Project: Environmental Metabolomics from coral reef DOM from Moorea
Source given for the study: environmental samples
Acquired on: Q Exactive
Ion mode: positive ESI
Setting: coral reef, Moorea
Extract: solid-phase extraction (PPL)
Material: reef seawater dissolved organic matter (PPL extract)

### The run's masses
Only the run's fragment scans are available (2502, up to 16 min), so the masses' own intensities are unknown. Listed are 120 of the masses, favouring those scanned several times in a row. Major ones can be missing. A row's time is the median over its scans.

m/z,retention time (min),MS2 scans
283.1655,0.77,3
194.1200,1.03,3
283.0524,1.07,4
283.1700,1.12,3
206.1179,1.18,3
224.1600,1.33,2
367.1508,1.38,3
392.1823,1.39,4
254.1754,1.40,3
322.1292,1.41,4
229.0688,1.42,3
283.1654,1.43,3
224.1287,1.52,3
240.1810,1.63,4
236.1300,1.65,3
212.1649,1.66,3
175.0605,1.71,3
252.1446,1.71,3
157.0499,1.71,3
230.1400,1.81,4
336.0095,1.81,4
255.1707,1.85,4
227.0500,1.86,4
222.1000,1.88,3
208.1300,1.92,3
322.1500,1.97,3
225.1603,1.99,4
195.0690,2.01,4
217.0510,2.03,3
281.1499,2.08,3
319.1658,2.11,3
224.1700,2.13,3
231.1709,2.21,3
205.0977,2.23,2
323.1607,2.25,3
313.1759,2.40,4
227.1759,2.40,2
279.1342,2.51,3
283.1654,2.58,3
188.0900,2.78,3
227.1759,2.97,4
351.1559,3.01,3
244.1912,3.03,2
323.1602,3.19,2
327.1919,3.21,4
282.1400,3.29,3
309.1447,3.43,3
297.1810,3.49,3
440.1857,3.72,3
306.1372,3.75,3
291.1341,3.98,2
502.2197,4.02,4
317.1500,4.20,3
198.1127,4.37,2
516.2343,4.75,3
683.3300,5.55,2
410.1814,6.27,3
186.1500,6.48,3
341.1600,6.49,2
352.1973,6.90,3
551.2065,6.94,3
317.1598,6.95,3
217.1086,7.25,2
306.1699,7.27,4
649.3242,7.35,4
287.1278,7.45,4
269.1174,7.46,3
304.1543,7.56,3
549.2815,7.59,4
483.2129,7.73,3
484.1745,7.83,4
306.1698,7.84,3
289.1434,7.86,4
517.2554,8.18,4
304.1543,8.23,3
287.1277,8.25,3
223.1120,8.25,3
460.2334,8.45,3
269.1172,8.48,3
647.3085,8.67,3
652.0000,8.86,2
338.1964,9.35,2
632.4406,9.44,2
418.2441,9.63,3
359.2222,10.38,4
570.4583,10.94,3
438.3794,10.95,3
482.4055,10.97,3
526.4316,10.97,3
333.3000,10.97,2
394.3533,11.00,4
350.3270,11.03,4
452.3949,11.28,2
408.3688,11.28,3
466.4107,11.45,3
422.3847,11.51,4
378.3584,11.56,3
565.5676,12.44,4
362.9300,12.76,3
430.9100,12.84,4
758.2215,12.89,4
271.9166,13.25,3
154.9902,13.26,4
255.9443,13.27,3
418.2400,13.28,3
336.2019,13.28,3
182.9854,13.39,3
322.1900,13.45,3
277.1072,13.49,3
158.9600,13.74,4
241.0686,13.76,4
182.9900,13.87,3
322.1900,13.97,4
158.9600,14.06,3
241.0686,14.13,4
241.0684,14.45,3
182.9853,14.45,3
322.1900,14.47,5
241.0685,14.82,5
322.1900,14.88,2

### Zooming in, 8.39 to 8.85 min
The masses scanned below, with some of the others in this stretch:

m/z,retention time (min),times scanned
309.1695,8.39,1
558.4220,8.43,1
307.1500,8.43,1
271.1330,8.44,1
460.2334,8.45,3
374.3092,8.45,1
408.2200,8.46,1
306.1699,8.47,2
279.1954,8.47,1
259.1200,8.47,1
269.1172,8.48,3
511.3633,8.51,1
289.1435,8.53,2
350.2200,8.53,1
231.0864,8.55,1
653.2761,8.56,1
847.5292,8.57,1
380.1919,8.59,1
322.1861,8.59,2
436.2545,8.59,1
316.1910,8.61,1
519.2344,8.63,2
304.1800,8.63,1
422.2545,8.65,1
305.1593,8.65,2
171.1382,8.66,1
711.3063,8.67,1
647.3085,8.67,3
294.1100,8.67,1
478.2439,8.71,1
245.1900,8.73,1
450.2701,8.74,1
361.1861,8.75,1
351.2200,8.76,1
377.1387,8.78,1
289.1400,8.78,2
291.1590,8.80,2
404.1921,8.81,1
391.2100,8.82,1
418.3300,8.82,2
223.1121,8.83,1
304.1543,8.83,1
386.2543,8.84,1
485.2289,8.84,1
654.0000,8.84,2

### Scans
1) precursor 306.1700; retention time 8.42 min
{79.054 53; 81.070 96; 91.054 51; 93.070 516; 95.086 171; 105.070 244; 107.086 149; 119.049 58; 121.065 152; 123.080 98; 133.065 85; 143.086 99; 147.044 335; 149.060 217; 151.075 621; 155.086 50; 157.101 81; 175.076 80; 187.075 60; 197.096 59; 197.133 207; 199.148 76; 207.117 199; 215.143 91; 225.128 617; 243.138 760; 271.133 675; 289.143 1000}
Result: C17H24NO4+; most likely C17H20O4 as [M+NH4]+. No structure assigned.
Peak formulas, by exact mass:
289.143: C17H21O4+
271.133: C17H19O3+
243.138: C16H19O2+
225.128: C16H17O+
215.143: C15H19O+
207.117: C16H15+
199.148: C15H19+
197.133: C15H17+
197.096: C14H13O+
187.075: C12H11O2+
175.076: C11H11O2+
157.101: C12H13+
155.086: C12H11+
151.075: C9H11O2+
149.060: C9H9O2+
147.044: C9H7O2+
143.086: C11H11+
133.065: C9H9O+
123.080: C8H11O+
121.065: C8H9O+
119.049: C8H7O+
107.086: C8H11+
105.070: C8H9+
95.086: C7H11+
93.070: C7H9+
91.054: C7H7+
81.070: C6H9+
79.054: C6H7+

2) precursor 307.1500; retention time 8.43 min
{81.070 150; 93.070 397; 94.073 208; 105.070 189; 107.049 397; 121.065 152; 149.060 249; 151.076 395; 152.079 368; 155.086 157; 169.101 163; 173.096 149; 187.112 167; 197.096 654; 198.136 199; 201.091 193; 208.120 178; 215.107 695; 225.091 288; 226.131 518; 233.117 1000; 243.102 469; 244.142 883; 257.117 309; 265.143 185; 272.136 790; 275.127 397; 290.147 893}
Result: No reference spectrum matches. No formula scored well. Fragments with one fitting formula: 169.101 C13H13+, 155.086 C12H11+, 121.065 C8H9O+, 107.049 C7H7O+, 105.070 C8H9+, 93.070 C7H9+, 81.070 C6H9+.

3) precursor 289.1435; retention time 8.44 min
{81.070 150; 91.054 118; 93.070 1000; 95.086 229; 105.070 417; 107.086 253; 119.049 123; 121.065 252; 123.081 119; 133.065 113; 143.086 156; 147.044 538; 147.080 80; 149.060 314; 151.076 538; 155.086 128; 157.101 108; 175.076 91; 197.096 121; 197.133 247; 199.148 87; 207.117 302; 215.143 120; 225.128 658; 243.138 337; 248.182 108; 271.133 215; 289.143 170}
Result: Appears at about the same time as scan 1, and the two masses fit one molecule, C17H20O4, as [M+NH4]+ there and [M+H]+ here. That would make the ion C17H21O4+.
Peak formulas, by exact mass:
289.143: precursor
271.133: C17H19O3+
243.138: C16H19O2+
225.128: C16H17O+
215.143: C15H19O+
207.117: C16H15+
199.148: C15H19+
197.133: C15H17+
197.096: C14H13O+
175.076: C11H11O2+
157.101: C12H13+
155.086: C12H11+
151.076: C9H11O2+
149.060: C9H9O2+
147.080: C10H11O+
147.044: C9H7O2+
143.086: C11H11+
133.065: C9H9O+
123.081: C8H11O+
121.065: C8H9O+
119.049: C8H7O+
107.086: C8H11+
105.070: C8H9+
95.086: C7H11+
93.070: C7H9+
91.054: C7H7+
81.070: C6H9+

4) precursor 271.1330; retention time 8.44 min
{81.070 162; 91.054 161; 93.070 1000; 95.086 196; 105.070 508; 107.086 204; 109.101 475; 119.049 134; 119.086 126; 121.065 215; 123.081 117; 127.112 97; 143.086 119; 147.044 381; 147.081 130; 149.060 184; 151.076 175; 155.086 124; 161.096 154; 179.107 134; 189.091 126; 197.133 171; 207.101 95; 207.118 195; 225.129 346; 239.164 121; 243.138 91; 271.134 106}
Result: Elutes with scan 1, and the two masses fit one molecule, C17H20O4, as [M+NH4]+ there and [M+H-H2O]+ here. That would make the ion C17H19O3+.
Peak formulas, by exact mass:
271.134: precursor
243.138: C16H19O2+
225.129: C16H17O+
207.118: C16H15+
207.101: C12H15O3+
197.133: C15H17+
189.091: C12H13O2+
179.107: C11H15O2+
161.096: C11H13O+
155.086: C12H11+
151.076: C9H11O2+
149.060: C9H9O2+
147.081: C10H11O+
147.044: C9H7O2+
143.086: C11H11+
123.081: C8H11O+
121.065: C8H9O+
119.086: C9H11+
119.049: C8H7O+
109.101: C8H13+
107.086: C8H11+
105.070: C8H9+
95.086: C7H11+
93.070: C7H9+
91.054: C7H7+
81.070: C6H9+

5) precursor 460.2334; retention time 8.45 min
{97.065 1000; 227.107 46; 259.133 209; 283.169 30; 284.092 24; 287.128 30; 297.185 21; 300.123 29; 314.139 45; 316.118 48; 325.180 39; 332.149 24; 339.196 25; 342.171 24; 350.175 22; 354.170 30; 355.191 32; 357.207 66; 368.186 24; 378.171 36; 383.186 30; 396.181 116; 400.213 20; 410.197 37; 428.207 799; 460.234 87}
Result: C25H34NO7+; most likely C25H33NO7 as [M+H]+. No structure assigned.
Peak formulas, by exact mass:
460.234: precursor
428.207: C24H30NO6+
396.181: C23H26NO5+
357.207: C22H29O4+
316.118: C17H18NO5+
314.139: C18H20NO4+
259.133: C16H19O3+
227.107: C15H15O2+
97.065: C6H9O+

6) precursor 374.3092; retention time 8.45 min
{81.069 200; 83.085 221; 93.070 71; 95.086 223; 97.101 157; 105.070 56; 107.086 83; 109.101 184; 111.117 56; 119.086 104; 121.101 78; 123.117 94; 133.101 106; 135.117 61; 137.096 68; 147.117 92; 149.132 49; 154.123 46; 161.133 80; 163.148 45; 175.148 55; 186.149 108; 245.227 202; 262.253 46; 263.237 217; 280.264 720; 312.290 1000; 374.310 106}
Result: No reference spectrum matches. Candidate ion formulas, none certain: C21H44NO2S+ 0.35. Fragments with one fitting formula: 161.133 C12H17+, 147.117 C11H15+, 137.096 C9H13O+, 135.117 C10H15+, 133.101 C10H13+, 123.117 C9H15+, 121.101 C9H13+, 119.086 C9H11+, 111.117 C8H15+, 109.101 C8H13+, 107.086 C8H11+, 105.070 C8H9+, 97.101 C7H13+, 95.086 C7H11+, 93.070 C7H9+.

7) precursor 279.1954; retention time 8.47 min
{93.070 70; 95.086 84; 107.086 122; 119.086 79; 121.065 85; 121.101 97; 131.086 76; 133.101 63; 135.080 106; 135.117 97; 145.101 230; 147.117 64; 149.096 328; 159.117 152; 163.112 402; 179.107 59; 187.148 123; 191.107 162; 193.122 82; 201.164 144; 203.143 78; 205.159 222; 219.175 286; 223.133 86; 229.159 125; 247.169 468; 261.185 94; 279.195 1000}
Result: Ion formula C17H27O3+; adduct and structure open.
Peak formulas, by exact mass:
279.195: precursor
261.185: C17H25O2+
247.169: C16H23O2+
229.159: C16H21O+
223.133: C13H19O3+
219.175: C15H23O+
205.159: C14H21O+
203.143: C14H19O+
201.164: C15H21+
193.122: C12H17O2+
191.107: C12H15O2+
187.148: C14H19+
179.107: C11H15O2+
163.112: C11H15O+
159.117: C12H15+
149.096: C10H13O+
147.117: C11H15+
145.101: C11H13+
135.117: C10H15+
135.080: C9H11O+
133.101: C10H13+
131.086: C10H11+
121.101: C9H13+
121.065: C8H9O+
119.086: C9H11+
107.086: C8H11+
95.086: C7H11+
93.070: C7H9+

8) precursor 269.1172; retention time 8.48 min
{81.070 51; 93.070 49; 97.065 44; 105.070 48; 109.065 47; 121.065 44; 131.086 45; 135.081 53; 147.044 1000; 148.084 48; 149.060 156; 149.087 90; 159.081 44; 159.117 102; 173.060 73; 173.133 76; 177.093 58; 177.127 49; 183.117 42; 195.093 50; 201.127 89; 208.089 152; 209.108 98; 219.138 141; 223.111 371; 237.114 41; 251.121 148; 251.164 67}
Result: Ion formula C17H17O3+; adduct and structure open.
Peak formulas, by exact mass:
208.089: C15H12O+•
183.117: C14H15+
173.060: C11H9O2+
159.081: C11H11O+
149.060: C9H9O2+
147.044: C9H7O2+
135.081: C9H11O+
131.086: C10H11+
121.065: C8H9O+
109.065: C7H9O+
105.070: C8H9+
97.065: C6H9O+
93.070: C7H9+
81.070: C6H9+

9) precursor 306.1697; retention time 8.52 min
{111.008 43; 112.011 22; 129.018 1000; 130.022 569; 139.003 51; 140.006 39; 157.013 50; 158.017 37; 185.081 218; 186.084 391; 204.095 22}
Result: C17H24NO4+; most likely C17H20O4 as [M+NH4]+. No structure assigned. This scan alone may not settle the call.
Peak formulas, by exact mass:
185.081: C9H13O4+
129.018: C5H5O4+
111.008: C5H3O3+

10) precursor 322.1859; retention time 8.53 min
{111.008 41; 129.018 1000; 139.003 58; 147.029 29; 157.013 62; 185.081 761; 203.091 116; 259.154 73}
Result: Tentatively 1,3-Dibutyl citrate, CCCCOC(=O)CC(O)(CC(=O)OCCCC)C(=O)O or a related isomer (C14H24O7, [M+NH4]+). Likely class: Carboxylic acids and derivatives.
Possible structures for C14H24O7 [M+NH4]+ (probability):
1,3-Dibutyl citrate, CCCCOC(=O)CC(O)(CC(=O)OCCCC)C(=O)O (0.28)
5-butoxy-3-butoxycarbonyl-3-hydroxy-5-oxopentanoic acid, CCCCOC(=O)CC(O)(CC(=O)O)C(=O)OCCCC (0.09)
not listed (0.63)
Peak formulas, by exact mass:
259.154: C13H23O5+
203.091: C9H15O5+
157.013: C6H5O5+
129.018: C5H5O4+
111.008: C5H3O3+

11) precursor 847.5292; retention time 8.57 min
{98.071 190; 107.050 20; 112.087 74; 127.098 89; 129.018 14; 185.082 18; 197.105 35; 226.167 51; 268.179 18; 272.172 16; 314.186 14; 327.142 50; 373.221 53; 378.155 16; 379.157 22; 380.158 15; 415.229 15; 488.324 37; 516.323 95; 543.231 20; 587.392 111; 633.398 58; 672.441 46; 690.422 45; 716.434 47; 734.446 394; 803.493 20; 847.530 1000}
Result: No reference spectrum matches. No formula scored well. Fragments with one fitting formula: 127.098 C5H11N4+, 112.087 C5H10N3+, 98.071 C4H8N3+.

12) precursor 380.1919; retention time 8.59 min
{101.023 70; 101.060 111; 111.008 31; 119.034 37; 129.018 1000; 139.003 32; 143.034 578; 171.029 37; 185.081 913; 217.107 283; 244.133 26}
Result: C16H30NO9+; most likely C16H26O9 as [M+NH4]+. No structure assigned. Likely class: Carboxylic acids and derivatives.
Peak formulas, by exact mass:
217.107: C10H17O5+
185.081: C9H13O4+
143.034: C6H7O4+
129.018: C5H5O4+
101.060: C5H9O2+
101.023: C4H5O3+

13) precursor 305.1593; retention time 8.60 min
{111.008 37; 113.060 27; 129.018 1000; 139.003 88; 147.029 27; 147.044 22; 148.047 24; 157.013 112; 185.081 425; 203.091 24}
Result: Elutes with scan 10, and the two masses fit one molecule, C14H24O7, as [M+NH4]+ there and [M+H]+ here. Going by this scan only: Tentatively 5-butoxy-3-butoxycarbonyl-3-hydroxy-5-oxopentanoic acid, CCCCOC(=O)CC(O)(CC(=O)O)C(=O)OCCCC or a related isomer (C14H24O7, [M+H]+). Likely class: Carboxylic acids and derivatives.
Possible structures for C14H24O7 [M+H]+ (probability):
5-butoxy-3-butoxycarbonyl-3-hydroxy-5-oxopentanoic acid, CCCCOC(=O)CC(O)(CC(=O)O)C(=O)OCCCC (0.19)
1,3-Dibutyl citrate, CCCCOC(=O)CC(O)(CC(=O)OCCCC)C(=O)O (0.19)
CCCCOC(=O)CC(O)(CC(=O)OCC)C(=O)OCC (0.03)
not listed (0.59)
Peak formulas, by exact mass:
185.081: C9H13O4+
157.013: C6H5O5+
129.018: C5H5O4+

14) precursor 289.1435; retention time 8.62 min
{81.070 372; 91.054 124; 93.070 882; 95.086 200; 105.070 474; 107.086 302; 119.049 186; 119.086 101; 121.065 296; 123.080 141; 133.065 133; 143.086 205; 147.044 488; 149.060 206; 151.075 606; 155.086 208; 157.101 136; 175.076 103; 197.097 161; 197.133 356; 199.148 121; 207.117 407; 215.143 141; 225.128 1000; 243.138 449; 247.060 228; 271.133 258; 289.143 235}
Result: This mass peaks at the same time as that of scan 1, and the two masses fit one molecule, C17H20O4, as [M+NH4]+ there and [M+H]+ here. That would make the ion C17H21O4+.
Peak formulas, by exact mass:
289.143: precursor
271.133: C17H19O3+
243.138: C16H19O2+
225.128: C16H17O+
215.143: C15H19O+
207.117: C16H15+
199.148: C15H19+
197.133: C15H17+
197.097: C14H13O+
175.076: C11H11O2+
157.101: C12H13+
155.086: C12H11+
151.075: C9H11O2+
149.060: C9H9O2+
147.044: C9H7O2+
143.086: C11H11+
133.065: C9H9O+
123.080: C8H11O+
121.065: C8H9O+
119.086: C9H11+
119.049: C8H7O+
107.086: C8H11+
105.070: C8H9+
95.086: C7H11+
93.070: C7H9+
91.054: C7H7+
81.070: C6H9+

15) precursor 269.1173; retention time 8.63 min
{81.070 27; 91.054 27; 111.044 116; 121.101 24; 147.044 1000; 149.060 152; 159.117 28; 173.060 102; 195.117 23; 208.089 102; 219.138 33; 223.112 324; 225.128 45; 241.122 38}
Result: Ion formula C17H17O3+; adduct and structure open.
Peak formulas, by exact mass:
225.128: C16H17O+
223.112: C16H15O+
208.089: C15H12O+•
173.060: C11H9O2+
149.060: C9H9O2+
147.044: C9H7O2+
111.044: C6H7O2+

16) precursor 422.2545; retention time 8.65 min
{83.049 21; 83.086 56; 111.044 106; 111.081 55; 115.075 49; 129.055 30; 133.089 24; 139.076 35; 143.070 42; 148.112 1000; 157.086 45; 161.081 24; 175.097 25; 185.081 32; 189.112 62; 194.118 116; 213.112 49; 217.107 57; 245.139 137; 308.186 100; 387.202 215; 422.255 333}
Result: Formula C23H35NO6 ([M+H]+), rings plus double bonds: 7. No structure assigned.
Peak formulas, by exact mass:
422.255: precursor
308.186: C17H26NO4+
245.139: C12H21O5+
217.107: C10H17O5+
213.112: C11H17O4+
194.118: C11H16NO2+
189.112: C9H17O4+
157.086: C8H13O3+
148.112: C10H14N+
143.070: C7H11O3+
115.075: C6H11O2+
111.081: C7H11O+
111.044: C6H7O2+
83.086: C6H11+

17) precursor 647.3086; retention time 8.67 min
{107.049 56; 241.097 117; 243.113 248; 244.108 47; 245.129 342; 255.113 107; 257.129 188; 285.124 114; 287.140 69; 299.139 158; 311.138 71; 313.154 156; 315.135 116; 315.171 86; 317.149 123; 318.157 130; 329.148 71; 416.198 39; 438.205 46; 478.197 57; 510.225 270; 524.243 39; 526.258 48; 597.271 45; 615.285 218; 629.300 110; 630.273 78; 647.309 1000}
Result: C35H43N4O8+; most likely C35H42N4O8 as [M+H]+. No structure assigned. Likely class: Tetrapyrroles and derivatives.
Peak formulas, by exact mass:
647.309: precursor
597.271: C34H37N4O6+
524.243: C33H34NO5+
510.225: C27H32N3O7+
478.197: C26H28N3O6+
329.148: C15H23NO7+•
318.157: C17H22N2O4+•
317.149: C17H21N2O4+
315.171: C18H23N2O3+
315.135: C17H19N2O4+
311.138: C18H19N2O3+
299.139: C17H19N2O3+
287.140: C16H19N2O3+
285.124: C16H17N2O3+
257.129: C15H17N2O2+
255.113: C15H15N2O2+
245.129: C14H17N2O2+
244.108: C13H14N3O2+
243.113: C14H15N2O2+
241.097: C14H13N2O2+
107.049: C7H7O+

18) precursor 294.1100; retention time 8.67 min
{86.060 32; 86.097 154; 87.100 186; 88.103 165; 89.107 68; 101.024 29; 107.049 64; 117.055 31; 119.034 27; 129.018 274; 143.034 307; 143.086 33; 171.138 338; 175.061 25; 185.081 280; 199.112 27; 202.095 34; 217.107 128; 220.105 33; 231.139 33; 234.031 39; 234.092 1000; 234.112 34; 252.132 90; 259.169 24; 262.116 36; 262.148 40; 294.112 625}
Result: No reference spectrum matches. No formula scored well. Fragments with one fitting formula: 171.138 C10H19O2+, 143.034 C6H7O4+, 129.018 C5H5O4+, 107.049 C7H7O+, 86.097 C5H12N+. Commonly read as 86.097 (leucine or isoleucine immonium), though other structures fit.

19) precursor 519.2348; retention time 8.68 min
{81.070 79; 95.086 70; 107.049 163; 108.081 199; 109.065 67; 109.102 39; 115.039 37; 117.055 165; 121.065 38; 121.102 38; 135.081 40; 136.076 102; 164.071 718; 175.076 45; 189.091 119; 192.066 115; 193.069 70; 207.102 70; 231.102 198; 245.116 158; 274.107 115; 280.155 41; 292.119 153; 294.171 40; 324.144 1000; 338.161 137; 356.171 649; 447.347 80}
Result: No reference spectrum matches. Candidate ion formulas, none certain: C26H35N2O9+ 0.19. Fragments with one fitting formula: 136.076 C8H10NO+, 117.055 C5H9O3+, 109.065 C7H9O+, 108.081 C7H10N+, 107.049 C7H7O+, 95.086 C7H11+, 81.070 C6H9+.

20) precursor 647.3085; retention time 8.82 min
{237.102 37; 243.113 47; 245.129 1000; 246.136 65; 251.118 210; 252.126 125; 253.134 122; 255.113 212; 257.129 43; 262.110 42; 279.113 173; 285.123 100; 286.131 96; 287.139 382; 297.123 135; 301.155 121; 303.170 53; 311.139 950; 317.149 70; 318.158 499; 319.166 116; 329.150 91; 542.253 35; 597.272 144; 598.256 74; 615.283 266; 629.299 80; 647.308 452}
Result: Ion formula probably C35H43N4O8+.
Peak formulas, by exact mass:
647.308: precursor
629.299: C35H41N4O7+
615.283: C34H39N4O7+
598.256: C34H36N3O7+
597.272: C34H37N4O6+
329.150: C18H21N2O4+
319.166: C17H23N2O4+
318.158: C17H22N2O4+•
317.149: C17H21N2O4+
311.139: C18H19N2O3+
303.170: C17H23N2O3+
301.155: C17H21N2O3+
297.123: C17H17N2O3+
287.139: C16H19N2O3+
285.123: C16H17N2O3+
279.113: C17H15N2O2+
257.129: C15H17N2O2+
255.113: C15H15N2O2+
253.134: C16H17N2O+
252.126: C16H16N2O+•
251.118: C16H15N2O+
245.129: C14H17N2O2+
243.113: C14H15N2O2+

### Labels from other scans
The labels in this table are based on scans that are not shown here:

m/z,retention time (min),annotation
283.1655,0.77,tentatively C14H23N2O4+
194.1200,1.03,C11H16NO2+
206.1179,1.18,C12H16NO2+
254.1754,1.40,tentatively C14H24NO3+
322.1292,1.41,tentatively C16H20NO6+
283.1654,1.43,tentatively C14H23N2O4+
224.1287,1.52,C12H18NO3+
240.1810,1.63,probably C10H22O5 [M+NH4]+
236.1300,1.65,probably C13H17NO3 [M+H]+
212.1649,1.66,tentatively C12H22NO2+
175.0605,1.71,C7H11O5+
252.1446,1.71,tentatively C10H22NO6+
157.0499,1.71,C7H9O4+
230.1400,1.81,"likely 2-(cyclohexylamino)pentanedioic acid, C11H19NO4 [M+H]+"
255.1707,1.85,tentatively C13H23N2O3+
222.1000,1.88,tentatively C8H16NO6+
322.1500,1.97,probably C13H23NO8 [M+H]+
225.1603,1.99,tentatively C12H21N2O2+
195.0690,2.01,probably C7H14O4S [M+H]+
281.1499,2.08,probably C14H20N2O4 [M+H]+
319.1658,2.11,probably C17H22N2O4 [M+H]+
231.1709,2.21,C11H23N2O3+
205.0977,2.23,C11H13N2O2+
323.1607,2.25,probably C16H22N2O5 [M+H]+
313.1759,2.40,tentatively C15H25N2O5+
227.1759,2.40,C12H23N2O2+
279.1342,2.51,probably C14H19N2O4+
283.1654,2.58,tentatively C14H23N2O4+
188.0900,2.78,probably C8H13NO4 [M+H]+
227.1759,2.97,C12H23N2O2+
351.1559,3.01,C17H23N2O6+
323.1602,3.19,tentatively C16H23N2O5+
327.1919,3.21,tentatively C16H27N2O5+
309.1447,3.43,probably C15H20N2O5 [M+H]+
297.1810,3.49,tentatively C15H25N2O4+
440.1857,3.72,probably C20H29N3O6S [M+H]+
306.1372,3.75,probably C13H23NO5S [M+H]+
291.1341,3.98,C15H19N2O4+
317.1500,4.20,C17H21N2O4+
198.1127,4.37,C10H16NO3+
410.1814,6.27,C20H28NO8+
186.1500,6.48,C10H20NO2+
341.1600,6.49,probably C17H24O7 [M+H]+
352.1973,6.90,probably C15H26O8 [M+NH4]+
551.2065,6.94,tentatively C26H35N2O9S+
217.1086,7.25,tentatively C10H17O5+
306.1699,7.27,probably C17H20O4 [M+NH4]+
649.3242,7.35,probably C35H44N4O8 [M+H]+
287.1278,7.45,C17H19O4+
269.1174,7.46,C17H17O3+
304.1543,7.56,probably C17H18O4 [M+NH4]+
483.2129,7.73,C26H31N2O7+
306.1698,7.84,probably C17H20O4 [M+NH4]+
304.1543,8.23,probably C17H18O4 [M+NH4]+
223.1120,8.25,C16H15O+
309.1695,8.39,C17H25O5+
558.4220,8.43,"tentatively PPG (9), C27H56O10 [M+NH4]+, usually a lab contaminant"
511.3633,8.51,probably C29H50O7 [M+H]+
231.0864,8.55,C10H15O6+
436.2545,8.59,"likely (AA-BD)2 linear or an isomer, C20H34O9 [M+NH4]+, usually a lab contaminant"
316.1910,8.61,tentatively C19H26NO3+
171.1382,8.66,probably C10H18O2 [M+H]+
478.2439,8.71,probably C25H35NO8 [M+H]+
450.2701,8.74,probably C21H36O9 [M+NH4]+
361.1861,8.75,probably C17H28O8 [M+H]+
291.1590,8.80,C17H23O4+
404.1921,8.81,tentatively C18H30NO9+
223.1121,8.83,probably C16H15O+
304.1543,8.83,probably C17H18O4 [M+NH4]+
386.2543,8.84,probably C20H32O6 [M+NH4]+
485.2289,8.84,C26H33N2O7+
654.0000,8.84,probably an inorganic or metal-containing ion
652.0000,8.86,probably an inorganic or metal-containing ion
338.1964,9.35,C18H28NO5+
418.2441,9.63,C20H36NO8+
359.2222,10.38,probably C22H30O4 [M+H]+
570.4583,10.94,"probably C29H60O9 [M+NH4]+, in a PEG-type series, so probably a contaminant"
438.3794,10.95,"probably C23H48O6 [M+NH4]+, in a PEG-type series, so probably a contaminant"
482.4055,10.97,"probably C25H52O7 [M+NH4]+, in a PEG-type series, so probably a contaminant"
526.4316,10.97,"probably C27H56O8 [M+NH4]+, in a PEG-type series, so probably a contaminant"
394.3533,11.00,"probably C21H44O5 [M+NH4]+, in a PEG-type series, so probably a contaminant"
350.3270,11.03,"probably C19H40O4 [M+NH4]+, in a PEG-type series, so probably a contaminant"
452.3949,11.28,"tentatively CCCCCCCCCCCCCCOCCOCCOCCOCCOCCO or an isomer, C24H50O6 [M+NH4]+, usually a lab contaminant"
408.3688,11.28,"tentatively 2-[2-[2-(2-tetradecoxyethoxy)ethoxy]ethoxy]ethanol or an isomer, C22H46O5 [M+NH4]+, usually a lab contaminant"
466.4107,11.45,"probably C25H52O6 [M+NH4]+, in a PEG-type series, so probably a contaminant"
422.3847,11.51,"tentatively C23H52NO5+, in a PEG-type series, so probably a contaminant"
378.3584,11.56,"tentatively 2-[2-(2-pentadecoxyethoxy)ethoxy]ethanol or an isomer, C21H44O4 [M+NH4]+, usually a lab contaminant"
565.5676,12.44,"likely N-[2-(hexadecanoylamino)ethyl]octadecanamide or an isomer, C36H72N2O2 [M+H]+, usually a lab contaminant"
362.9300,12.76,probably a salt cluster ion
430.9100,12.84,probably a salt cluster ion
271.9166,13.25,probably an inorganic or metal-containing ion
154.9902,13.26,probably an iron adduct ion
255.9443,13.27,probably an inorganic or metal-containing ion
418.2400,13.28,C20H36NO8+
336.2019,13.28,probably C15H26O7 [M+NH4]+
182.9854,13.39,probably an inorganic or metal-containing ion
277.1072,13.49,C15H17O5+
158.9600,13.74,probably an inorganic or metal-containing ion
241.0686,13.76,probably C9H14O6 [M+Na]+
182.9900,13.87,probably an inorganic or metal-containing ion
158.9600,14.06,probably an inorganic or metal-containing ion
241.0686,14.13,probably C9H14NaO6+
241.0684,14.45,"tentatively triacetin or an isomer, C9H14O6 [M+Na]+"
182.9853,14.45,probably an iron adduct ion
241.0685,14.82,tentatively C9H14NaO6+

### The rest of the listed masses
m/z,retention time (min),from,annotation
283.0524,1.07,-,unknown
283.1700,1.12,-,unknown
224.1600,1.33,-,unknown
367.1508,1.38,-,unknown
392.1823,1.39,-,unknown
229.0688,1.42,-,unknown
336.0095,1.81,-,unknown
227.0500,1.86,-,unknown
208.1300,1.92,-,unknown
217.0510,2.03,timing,probably [M+Na]+ of the molecule that gives 195.0690 (C7H14O4S)
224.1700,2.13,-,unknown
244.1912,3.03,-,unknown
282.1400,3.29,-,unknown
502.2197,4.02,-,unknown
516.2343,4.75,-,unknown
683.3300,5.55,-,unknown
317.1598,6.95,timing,probably [M+H-H2O]+ of the molecule that gives 352.1973 (C15H26O8)
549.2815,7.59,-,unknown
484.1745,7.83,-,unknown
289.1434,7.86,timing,probably [M+H]+ of the molecule that gives 306.1698 (C17H20O4)
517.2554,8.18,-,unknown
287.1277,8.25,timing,probably [M+H]+ of the molecule that gives 304.1543 (C17H18O4)
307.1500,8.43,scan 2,unknown
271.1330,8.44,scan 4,C17H19O3+
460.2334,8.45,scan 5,probably C25H33NO7 [M+H]+
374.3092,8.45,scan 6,unknown
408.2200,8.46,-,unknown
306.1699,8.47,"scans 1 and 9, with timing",probably [M+NH4]+ of the molecule that gives 289.1435 (C17H20O4)
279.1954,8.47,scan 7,C17H27O3+
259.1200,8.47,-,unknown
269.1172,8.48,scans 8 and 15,C17H17O3+
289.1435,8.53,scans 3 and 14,probably C17H20O4 [M+H]+
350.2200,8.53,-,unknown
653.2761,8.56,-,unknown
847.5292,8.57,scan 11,unknown
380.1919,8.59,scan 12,probably C16H26O9 [M+NH4]+
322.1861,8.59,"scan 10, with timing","tentatively 1,3-Dibutyl citrate or an isomer, C14H24O7 [M+NH4]+, usually a lab contaminant, though it may just be [M+NH4]+ of the molecule that gives 305.1593 (C14H24O7)"
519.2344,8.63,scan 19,unknown
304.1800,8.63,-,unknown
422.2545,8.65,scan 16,probably C23H35NO6 [M+H]+
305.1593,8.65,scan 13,"tentatively 5-butoxy-3-butoxycarbonyl-3-hydroxy-5-oxopentanoic acid or an isomer, C14H24O7 [M+H]+"
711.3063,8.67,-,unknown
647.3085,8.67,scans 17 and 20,probably C35H42N4O8 [M+H]+
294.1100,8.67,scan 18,unknown
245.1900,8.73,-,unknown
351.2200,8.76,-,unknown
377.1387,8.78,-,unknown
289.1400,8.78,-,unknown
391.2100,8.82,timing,probably [M+Na]+ of the molecule that gives 386.2543 (C20H32O6)
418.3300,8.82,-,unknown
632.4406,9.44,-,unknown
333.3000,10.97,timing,"probably [M+H]+ of the molecule that gives 350.3270 (C19H40O4), in a PEG-type series, so probably a contaminant"
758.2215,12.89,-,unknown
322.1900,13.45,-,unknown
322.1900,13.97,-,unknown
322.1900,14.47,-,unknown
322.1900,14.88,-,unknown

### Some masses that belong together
- At 2.01 min, 2 masses probably come from one molecule, C7H14O4S: 195.0690 [M+H]+ and 217.0510 [M+Na]+.
- At 6.90 min, 2 masses probably come from one molecule, C15H26O8: 352.1973 [M+NH4]+ and 317.1598 [M+H-H2O]+.
- At 7.84 min, 2 masses probably come from one molecule, C17H20O4: 306.1698 [M+NH4]+ and 289.1434 [M+H]+.
- At 8.23 min, 2 masses probably come from one molecule, C17H18O4: 304.1543 [M+NH4]+ and 287.1277 [M+H]+.
- At 8.53 min, 2 masses probably come from one molecule, C17H20O4: 289.1435 [M+H]+ and 306.1699 [M+NH4]+.
- At 8.84 min, 2 masses probably come from one molecule, C20H32O6: 386.2543 [M+NH4]+ and 391.2100 [M+Na]+.
- At 11.03 min, 2 masses probably come from one molecule, C19H40O4, in a PEG-type series, so probably a contaminant: 350.3270 [M+NH4]+ and 333.3000 [M+H]+.